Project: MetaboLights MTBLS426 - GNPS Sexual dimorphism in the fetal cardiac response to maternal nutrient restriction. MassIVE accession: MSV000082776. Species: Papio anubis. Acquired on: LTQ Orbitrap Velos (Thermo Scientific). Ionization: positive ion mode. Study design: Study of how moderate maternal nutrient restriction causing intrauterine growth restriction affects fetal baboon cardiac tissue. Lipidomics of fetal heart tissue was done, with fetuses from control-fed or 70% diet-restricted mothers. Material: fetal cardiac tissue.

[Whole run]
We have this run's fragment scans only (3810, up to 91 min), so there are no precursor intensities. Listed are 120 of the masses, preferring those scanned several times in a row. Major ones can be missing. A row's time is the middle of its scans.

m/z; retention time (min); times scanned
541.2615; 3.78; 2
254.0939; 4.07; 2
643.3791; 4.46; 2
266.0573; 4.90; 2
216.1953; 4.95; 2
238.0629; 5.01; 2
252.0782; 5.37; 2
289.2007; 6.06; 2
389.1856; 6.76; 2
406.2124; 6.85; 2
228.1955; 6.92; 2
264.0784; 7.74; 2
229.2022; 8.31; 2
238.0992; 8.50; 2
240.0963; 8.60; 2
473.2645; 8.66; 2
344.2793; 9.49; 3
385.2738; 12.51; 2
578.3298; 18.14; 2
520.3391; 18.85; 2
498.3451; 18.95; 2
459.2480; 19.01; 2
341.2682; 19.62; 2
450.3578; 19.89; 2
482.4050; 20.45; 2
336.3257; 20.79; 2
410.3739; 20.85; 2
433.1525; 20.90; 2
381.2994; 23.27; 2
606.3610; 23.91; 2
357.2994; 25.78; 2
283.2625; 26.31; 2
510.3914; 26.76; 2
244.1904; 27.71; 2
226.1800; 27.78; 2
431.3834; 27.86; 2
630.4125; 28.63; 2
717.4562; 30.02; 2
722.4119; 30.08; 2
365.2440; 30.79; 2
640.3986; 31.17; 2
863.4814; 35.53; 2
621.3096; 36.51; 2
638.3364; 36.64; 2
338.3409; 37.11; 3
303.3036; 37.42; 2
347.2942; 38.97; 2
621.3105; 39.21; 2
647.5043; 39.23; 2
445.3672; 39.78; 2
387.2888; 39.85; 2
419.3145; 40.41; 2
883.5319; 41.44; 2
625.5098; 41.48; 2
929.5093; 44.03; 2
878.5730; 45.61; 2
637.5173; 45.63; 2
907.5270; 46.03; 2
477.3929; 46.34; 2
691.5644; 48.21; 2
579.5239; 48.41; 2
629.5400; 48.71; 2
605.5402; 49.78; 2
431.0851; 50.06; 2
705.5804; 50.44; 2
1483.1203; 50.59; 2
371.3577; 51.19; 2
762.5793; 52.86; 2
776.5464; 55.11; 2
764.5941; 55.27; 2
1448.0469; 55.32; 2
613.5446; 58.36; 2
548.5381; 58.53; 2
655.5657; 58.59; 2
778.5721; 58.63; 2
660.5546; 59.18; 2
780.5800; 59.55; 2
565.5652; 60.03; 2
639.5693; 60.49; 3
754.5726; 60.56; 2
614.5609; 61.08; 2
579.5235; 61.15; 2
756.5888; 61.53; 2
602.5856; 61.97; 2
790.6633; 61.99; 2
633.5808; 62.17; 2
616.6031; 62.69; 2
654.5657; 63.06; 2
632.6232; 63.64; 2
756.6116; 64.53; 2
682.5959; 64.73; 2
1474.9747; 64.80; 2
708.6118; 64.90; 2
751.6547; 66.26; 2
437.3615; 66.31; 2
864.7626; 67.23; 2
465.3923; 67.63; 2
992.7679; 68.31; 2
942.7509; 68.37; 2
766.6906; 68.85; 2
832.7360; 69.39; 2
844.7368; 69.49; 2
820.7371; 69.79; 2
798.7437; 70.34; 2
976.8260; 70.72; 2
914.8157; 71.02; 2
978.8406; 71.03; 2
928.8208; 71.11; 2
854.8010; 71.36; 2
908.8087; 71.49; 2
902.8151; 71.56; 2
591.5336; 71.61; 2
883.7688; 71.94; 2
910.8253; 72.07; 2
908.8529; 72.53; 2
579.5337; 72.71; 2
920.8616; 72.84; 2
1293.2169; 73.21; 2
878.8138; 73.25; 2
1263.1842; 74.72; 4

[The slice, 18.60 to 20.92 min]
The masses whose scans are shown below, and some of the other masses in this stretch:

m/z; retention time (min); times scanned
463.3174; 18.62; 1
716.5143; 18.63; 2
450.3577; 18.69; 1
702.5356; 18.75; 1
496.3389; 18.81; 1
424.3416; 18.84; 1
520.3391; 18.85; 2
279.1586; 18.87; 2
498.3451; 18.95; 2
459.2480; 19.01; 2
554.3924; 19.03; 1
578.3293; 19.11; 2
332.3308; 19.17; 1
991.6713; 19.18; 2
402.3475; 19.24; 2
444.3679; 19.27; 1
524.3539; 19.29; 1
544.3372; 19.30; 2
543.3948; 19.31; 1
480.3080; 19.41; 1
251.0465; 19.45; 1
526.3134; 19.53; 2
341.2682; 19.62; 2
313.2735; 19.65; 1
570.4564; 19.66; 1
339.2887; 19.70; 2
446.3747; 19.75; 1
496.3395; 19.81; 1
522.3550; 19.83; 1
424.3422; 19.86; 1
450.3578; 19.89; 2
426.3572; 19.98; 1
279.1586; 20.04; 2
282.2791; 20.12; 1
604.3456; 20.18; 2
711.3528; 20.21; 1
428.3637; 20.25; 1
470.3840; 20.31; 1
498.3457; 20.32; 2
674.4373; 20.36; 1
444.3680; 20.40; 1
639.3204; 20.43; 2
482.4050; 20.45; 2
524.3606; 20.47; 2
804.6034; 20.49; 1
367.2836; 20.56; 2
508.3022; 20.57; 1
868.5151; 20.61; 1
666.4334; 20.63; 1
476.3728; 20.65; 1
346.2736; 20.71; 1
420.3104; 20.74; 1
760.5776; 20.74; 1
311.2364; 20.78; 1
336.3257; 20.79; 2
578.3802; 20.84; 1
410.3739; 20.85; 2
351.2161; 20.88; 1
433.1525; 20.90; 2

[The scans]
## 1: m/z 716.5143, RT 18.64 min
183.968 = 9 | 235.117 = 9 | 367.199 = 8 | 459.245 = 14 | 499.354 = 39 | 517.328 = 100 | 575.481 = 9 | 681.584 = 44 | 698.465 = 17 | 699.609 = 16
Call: The ion is C35H74NO13+. A better scan would help confirm this. Some main peaks are unassigned, so the spectrum may be mixed.

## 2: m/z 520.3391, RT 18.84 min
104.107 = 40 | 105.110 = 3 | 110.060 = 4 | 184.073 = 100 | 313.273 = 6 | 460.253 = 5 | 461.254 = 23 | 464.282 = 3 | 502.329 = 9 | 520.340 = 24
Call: Level 3: LPC 18:2 | C26H50NO7P | [M+H]+. Double-bond position and branching are not determined.
Peaks:
  m/z 104.107 C5H14NO+
  m/z 184.073 C5H15NO4P+
  m/z 313.273 C19H37O3+
  m/z 502.329 C26H49NO6P+ loss of H2O
  m/z 520.340 precursor

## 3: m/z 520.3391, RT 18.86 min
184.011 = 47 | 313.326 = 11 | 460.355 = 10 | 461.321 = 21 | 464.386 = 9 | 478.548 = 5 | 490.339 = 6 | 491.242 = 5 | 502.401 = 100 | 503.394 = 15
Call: The ion is C26H51NO7P+. A better scan would help confirm this. Some main peaks are unassigned, so the spectrum may be mixed.

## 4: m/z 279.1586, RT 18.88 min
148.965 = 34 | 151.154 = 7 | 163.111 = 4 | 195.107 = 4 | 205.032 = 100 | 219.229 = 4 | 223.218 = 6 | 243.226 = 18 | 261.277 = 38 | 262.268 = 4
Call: The ion is C16H23O4+. A better scan would help confirm this. Some main peaks are unassigned, so the spectrum may be mixed.

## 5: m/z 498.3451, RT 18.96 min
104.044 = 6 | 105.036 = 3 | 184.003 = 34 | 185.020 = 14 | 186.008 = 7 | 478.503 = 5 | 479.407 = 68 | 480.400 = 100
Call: Tentative composition C24H51NO7P+. The selected precursor is its M+2 isotope peak.

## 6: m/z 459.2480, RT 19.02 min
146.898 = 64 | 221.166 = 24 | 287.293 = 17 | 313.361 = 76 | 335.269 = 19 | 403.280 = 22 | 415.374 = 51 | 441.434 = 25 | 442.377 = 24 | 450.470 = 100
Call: Tentative composition C21H41NaO7P+. A better scan would help confirm this. Some main peaks are unassigned, so the spectrum may be mixed.

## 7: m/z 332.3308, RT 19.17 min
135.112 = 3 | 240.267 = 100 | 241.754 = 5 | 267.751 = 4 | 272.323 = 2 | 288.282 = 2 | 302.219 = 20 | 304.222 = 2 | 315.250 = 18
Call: The ion is C23H42N+.

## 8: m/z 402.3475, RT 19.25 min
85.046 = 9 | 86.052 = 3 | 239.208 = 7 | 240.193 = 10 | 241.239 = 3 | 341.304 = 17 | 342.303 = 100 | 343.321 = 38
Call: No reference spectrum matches. Candidate ion formulas, none certain: C25H44N3O+, score 0.45.

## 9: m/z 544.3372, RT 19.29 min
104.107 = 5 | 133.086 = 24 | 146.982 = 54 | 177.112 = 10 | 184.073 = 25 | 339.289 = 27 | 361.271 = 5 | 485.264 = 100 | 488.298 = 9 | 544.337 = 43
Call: Likely formula C26H52NO7P ([M+Na]+, ion C26H52NNaO7P+). Confidence 0.95. Likely class: Glycerophospholipids.
Peaks:
  m/z 104.107 C5H14NO+
  m/z 146.982 C2H5NaO4P+
  m/z 339.289 C21H39O3+
  m/z 361.271 C21H38NaO3+
  m/z 485.264 C23H43NaO7P+ loss of C3H9N
  m/z 544.337 precursor

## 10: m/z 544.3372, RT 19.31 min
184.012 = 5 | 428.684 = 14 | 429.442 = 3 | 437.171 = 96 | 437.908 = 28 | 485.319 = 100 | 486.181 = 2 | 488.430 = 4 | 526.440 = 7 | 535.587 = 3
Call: The ion is C26H52NNaO7P+. A better scan would help confirm this. Some main peaks are unassigned, so the spectrum may be mixed.

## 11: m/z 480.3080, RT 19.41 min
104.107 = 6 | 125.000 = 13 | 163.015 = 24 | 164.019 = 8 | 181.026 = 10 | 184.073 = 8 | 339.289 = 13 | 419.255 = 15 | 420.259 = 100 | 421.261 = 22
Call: Tentative composition C23H47NO7P+. A better scan would help confirm this.

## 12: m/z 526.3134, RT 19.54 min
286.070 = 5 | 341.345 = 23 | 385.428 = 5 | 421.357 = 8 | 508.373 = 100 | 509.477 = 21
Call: The ion is C24H49NO9P+. A better scan would help confirm this. Some main peaks are unassigned, so the spectrum may be mixed.

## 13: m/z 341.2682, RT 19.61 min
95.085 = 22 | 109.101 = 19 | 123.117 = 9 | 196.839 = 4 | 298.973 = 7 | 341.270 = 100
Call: The ion is C20H37O4+. Confidence 0.95.
Peaks:
  m/z 95.085 C7H11+
  m/z 109.101 C8H13+
  m/z 123.117 C9H15+
  m/z 341.270 precursor

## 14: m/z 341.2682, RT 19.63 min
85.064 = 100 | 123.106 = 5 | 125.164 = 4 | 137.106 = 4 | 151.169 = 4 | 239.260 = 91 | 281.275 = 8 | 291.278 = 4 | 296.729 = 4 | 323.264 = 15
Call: Tentative composition C20H37O4+.

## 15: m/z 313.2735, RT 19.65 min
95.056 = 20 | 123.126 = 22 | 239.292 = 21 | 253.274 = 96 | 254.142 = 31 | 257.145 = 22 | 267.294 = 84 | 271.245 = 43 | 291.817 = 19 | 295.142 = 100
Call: Tentative composition C19H37O3+. A better scan would help confirm this. Some main peaks are unassigned, so the spectrum may be mixed.

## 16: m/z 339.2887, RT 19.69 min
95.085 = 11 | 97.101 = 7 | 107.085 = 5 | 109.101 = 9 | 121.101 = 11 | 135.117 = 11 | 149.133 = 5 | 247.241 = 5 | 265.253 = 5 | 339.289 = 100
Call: The ion is C21H39O3+. Confidence 1.00.
Peaks:
  m/z 95.085 C7H11+
  m/z 97.101 C7H13+
  m/z 107.085 C8H11+
  m/z 109.101 C8H13+
  m/z 121.101 C9H13+
  m/z 135.117 C10H15+
  m/z 149.133 C11H17+
  m/z 247.241 C18H31+ loss of C3H8O3
  m/z 265.253 C18H33O+ loss of C3H6O2
  m/z 339.289 precursor

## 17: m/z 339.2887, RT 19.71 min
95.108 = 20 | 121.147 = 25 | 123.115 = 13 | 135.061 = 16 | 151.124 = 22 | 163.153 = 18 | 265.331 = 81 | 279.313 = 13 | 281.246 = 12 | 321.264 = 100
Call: The ion is C21H39O3+. A better scan would help confirm this. Some main peaks are unassigned, so the spectrum may be mixed.

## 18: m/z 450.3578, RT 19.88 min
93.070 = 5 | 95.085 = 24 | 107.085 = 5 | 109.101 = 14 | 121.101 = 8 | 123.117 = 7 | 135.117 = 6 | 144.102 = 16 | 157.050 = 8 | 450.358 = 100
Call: The ion is C27H48NO4+. Confidence 1.00.
Peaks:
  m/z 93.070 C7H9+
  m/z 95.085 C7H11+
  m/z 107.085 C8H11+
  m/z 109.101 C8H13+
  m/z 121.101 C9H13+
  m/z 123.117 C9H15+
  m/z 135.117 C10H15+
  m/z 144.102 C7H14NO2+
  m/z 157.050 C7H9O4+
  m/z 450.358 precursor

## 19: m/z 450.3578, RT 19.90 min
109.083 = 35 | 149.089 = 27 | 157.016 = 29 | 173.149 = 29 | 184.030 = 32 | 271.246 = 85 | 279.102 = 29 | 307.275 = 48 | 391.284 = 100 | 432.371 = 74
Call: Tentative composition C27H48NO4+. Some main peaks are unassigned, so the spectrum may be mixed.

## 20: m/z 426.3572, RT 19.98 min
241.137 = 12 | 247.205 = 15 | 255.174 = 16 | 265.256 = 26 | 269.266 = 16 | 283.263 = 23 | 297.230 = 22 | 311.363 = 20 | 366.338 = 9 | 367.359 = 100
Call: Tentative composition C25H48NO4+. Confidence 0.70.
Peaks:
  m/z 283.263 C18H35O2+
  m/z 366.338 C23H44NO2+ loss of C2H4O2
  m/z 367.359 C24H47O2+ loss of CHNO2

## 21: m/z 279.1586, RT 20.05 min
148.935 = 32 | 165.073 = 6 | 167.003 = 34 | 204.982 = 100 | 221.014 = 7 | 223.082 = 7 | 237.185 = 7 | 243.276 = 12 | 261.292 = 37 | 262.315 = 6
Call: The ion is C16H23O4+. A better scan would help confirm this. Some main peaks are unassigned, so the spectrum may be mixed.

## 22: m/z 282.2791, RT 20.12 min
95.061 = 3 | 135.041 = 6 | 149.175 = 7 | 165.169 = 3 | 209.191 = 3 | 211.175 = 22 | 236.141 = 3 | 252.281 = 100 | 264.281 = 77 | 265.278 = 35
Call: Tentative composition C18H36NO+.

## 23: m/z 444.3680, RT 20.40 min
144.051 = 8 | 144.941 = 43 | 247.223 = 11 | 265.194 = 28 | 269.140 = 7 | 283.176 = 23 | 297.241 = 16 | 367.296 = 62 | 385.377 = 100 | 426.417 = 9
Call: Tentative composition C25H50NO5+. A better scan would help confirm this. Some main peaks are unassigned, so the spectrum may be mixed.

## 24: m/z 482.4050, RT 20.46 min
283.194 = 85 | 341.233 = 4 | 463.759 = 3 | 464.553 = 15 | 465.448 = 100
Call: The ion is C25H56NO7+. A better scan would help confirm this. Some main peaks are unassigned, so the spectrum may be mixed.

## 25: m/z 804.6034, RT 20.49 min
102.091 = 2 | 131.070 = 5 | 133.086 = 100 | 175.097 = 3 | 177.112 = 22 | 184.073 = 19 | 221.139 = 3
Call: [M+NH4]+ of C40H82O14; a weak lead is CCCCCCCCCCCCCCOCCOCCOCCOCCOCCOCCOCCOCCOCCOCCOCCOCCOCCO or something close to it. Confidence 0.50. Likely class: Organooxygen compounds.
Peaks:
  m/z 131.070 C6H11O3+
  m/z 133.086 C6H13O3+
  m/z 177.112 C8H17O4+

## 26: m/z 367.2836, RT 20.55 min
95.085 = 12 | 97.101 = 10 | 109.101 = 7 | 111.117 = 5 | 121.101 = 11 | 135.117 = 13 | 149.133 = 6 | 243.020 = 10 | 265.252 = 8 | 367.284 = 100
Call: The ion is C22H39O4+. Confidence 0.91.
Peaks:
  m/z 95.085 C7H11+
  m/z 97.101 C7H13+
  m/z 109.101 C8H13+
  m/z 111.117 C8H15+
  m/z 121.101 C9H13+
  m/z 135.117 C10H15+
  m/z 149.133 C11H17+
  m/z 265.252 C18H33O+
  m/z 367.284 precursor

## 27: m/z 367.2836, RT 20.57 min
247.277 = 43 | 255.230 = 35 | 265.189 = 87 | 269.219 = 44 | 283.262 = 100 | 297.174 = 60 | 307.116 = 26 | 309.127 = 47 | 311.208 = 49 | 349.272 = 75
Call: The ion is C22H39O4+. Some main peaks are unassigned, so the spectrum may be mixed.

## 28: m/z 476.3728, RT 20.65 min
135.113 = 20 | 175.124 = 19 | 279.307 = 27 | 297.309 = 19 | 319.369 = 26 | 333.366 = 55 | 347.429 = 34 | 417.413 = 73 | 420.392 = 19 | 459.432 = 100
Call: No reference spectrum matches. No confident formula. Low-mass fragments fit 135.113 C5H15N2O2+.

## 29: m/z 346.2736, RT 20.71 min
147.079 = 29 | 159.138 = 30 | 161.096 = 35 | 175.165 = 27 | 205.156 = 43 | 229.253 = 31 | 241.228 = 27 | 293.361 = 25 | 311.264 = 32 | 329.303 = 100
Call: Tentative composition C22H36NO2+. Some main peaks are unassigned, so the spectrum may be mixed.

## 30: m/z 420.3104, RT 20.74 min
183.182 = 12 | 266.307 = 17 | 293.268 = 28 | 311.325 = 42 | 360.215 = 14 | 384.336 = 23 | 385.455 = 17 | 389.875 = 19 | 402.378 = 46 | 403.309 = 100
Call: Tentative composition C25H42NO4+. Some main peaks are unassigned, so the spectrum may be mixed.

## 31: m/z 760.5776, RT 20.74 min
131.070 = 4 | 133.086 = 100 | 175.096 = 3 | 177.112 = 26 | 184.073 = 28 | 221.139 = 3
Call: [M+NH4]+ of C38H78O13; a weak lead is CCCCCCCCCCCCCCOCCOCCOCCOCCOCCOCCOCCOCCOCCOCCOCCOCCO or something close to it. Confidence 0.58. Likely class: Organooxygen compounds.
Peaks:
  m/z 131.070 C6H11O3+
  m/z 133.086 C6H13O3+
  m/z 177.112 C8H17O4+

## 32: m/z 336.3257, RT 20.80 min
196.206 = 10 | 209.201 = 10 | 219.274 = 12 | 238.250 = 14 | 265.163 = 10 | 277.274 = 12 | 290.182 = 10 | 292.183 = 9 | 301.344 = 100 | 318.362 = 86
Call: The ion is C22H42NO+. A better scan would help confirm this. Some main peaks are unassigned, so the spectrum may be mixed.

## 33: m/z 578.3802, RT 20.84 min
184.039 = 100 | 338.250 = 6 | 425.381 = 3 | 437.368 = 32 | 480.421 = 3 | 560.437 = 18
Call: Tentative composition C29H57NO8P+. Confidence 0.77. Likely class: Glycerophospholipids.
Peaks:
  m/z 184.039 C11H6NO2+

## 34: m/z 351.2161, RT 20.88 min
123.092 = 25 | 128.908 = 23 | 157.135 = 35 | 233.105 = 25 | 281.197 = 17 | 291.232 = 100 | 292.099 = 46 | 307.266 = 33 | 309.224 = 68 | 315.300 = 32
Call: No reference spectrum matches. No confident formula. Low-mass fragments fit 123.092 C7H11N2+.

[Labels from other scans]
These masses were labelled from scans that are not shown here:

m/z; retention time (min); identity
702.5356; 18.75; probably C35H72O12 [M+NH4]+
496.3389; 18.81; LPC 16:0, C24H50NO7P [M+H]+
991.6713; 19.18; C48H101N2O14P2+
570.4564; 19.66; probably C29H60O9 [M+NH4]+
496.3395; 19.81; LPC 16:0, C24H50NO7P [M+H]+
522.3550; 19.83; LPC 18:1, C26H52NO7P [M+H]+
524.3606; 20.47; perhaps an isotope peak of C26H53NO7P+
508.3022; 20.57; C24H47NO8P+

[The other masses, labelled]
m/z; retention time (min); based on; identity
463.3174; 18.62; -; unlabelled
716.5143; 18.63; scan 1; probably C35H74NO13+ (the spectrum may be mixed)
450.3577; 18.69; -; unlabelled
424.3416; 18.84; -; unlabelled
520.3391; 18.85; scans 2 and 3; LPC 18:2, C26H50NO7P [M+H]+
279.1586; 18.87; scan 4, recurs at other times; probably C16H23O4+ (the spectrum may be mixed) (perhaps background, or a peak's tail)
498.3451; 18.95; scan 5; perhaps an isotope peak of C24H51NO7P+
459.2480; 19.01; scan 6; tentatively C21H41NaO7P+ (the spectrum may be mixed)
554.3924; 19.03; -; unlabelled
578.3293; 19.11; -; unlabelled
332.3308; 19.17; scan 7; probably C23H42N+
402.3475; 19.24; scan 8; unlabelled
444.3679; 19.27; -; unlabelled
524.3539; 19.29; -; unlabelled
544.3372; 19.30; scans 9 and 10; probably C26H52NO7P [M+Na]+
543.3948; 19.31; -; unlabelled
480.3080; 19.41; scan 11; tentatively C23H47NO7P+
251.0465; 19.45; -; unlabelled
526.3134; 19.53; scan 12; probably C24H49NO9P+ (the spectrum may be mixed)
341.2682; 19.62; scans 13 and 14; C20H37O4+
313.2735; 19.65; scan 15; tentatively C19H37O3+ (the spectrum may be mixed)
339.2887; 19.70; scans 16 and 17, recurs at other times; C21H39O3+ (perhaps background, or a peak's tail)
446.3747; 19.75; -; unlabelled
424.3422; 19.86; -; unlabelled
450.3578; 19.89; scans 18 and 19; C27H48NO4+
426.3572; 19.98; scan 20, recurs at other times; tentatively C25H48NO4+ (perhaps background, or a peak's tail)
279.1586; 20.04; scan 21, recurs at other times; probably C16H23O4+ (the spectrum may be mixed) (perhaps background, or a peak's tail)
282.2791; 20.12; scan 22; tentatively C18H36NO+
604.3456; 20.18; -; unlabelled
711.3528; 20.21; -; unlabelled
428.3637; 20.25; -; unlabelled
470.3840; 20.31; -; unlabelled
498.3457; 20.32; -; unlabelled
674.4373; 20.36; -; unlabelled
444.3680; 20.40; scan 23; tentatively C25H50NO5+ (the spectrum may be mixed)
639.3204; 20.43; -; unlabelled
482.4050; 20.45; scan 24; probably C25H56NO7+ (the spectrum may be mixed)
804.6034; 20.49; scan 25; tentatively CCCCCCCCCCCCCCOCCOCCOCCOCCOCCOCCOCCOCCOCCOCCOCCOCCOCCO or an isomer, C40H82O14 [M+NH4]+, usually a lab contaminant
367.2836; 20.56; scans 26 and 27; C22H39O4+
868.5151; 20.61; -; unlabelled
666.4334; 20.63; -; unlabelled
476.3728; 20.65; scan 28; unlabelled
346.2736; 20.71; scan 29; tentatively C22H36NO2+ (the spectrum may be mixed)
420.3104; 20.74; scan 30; tentatively C25H42NO4+ (the spectrum may be mixed)
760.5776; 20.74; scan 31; tentatively CCCCCCCCCCCCCCOCCOCCOCCOCCOCCOCCOCCOCCOCCOCCOCCOCCO or an isomer, C38H78O13 [M+NH4]+, usually a lab contaminant
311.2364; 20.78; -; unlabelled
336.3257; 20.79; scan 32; probably C22H42NO+ (the spectrum may be mixed)
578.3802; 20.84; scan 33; tentatively C29H57NO8P+
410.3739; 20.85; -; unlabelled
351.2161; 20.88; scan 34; unlabelled
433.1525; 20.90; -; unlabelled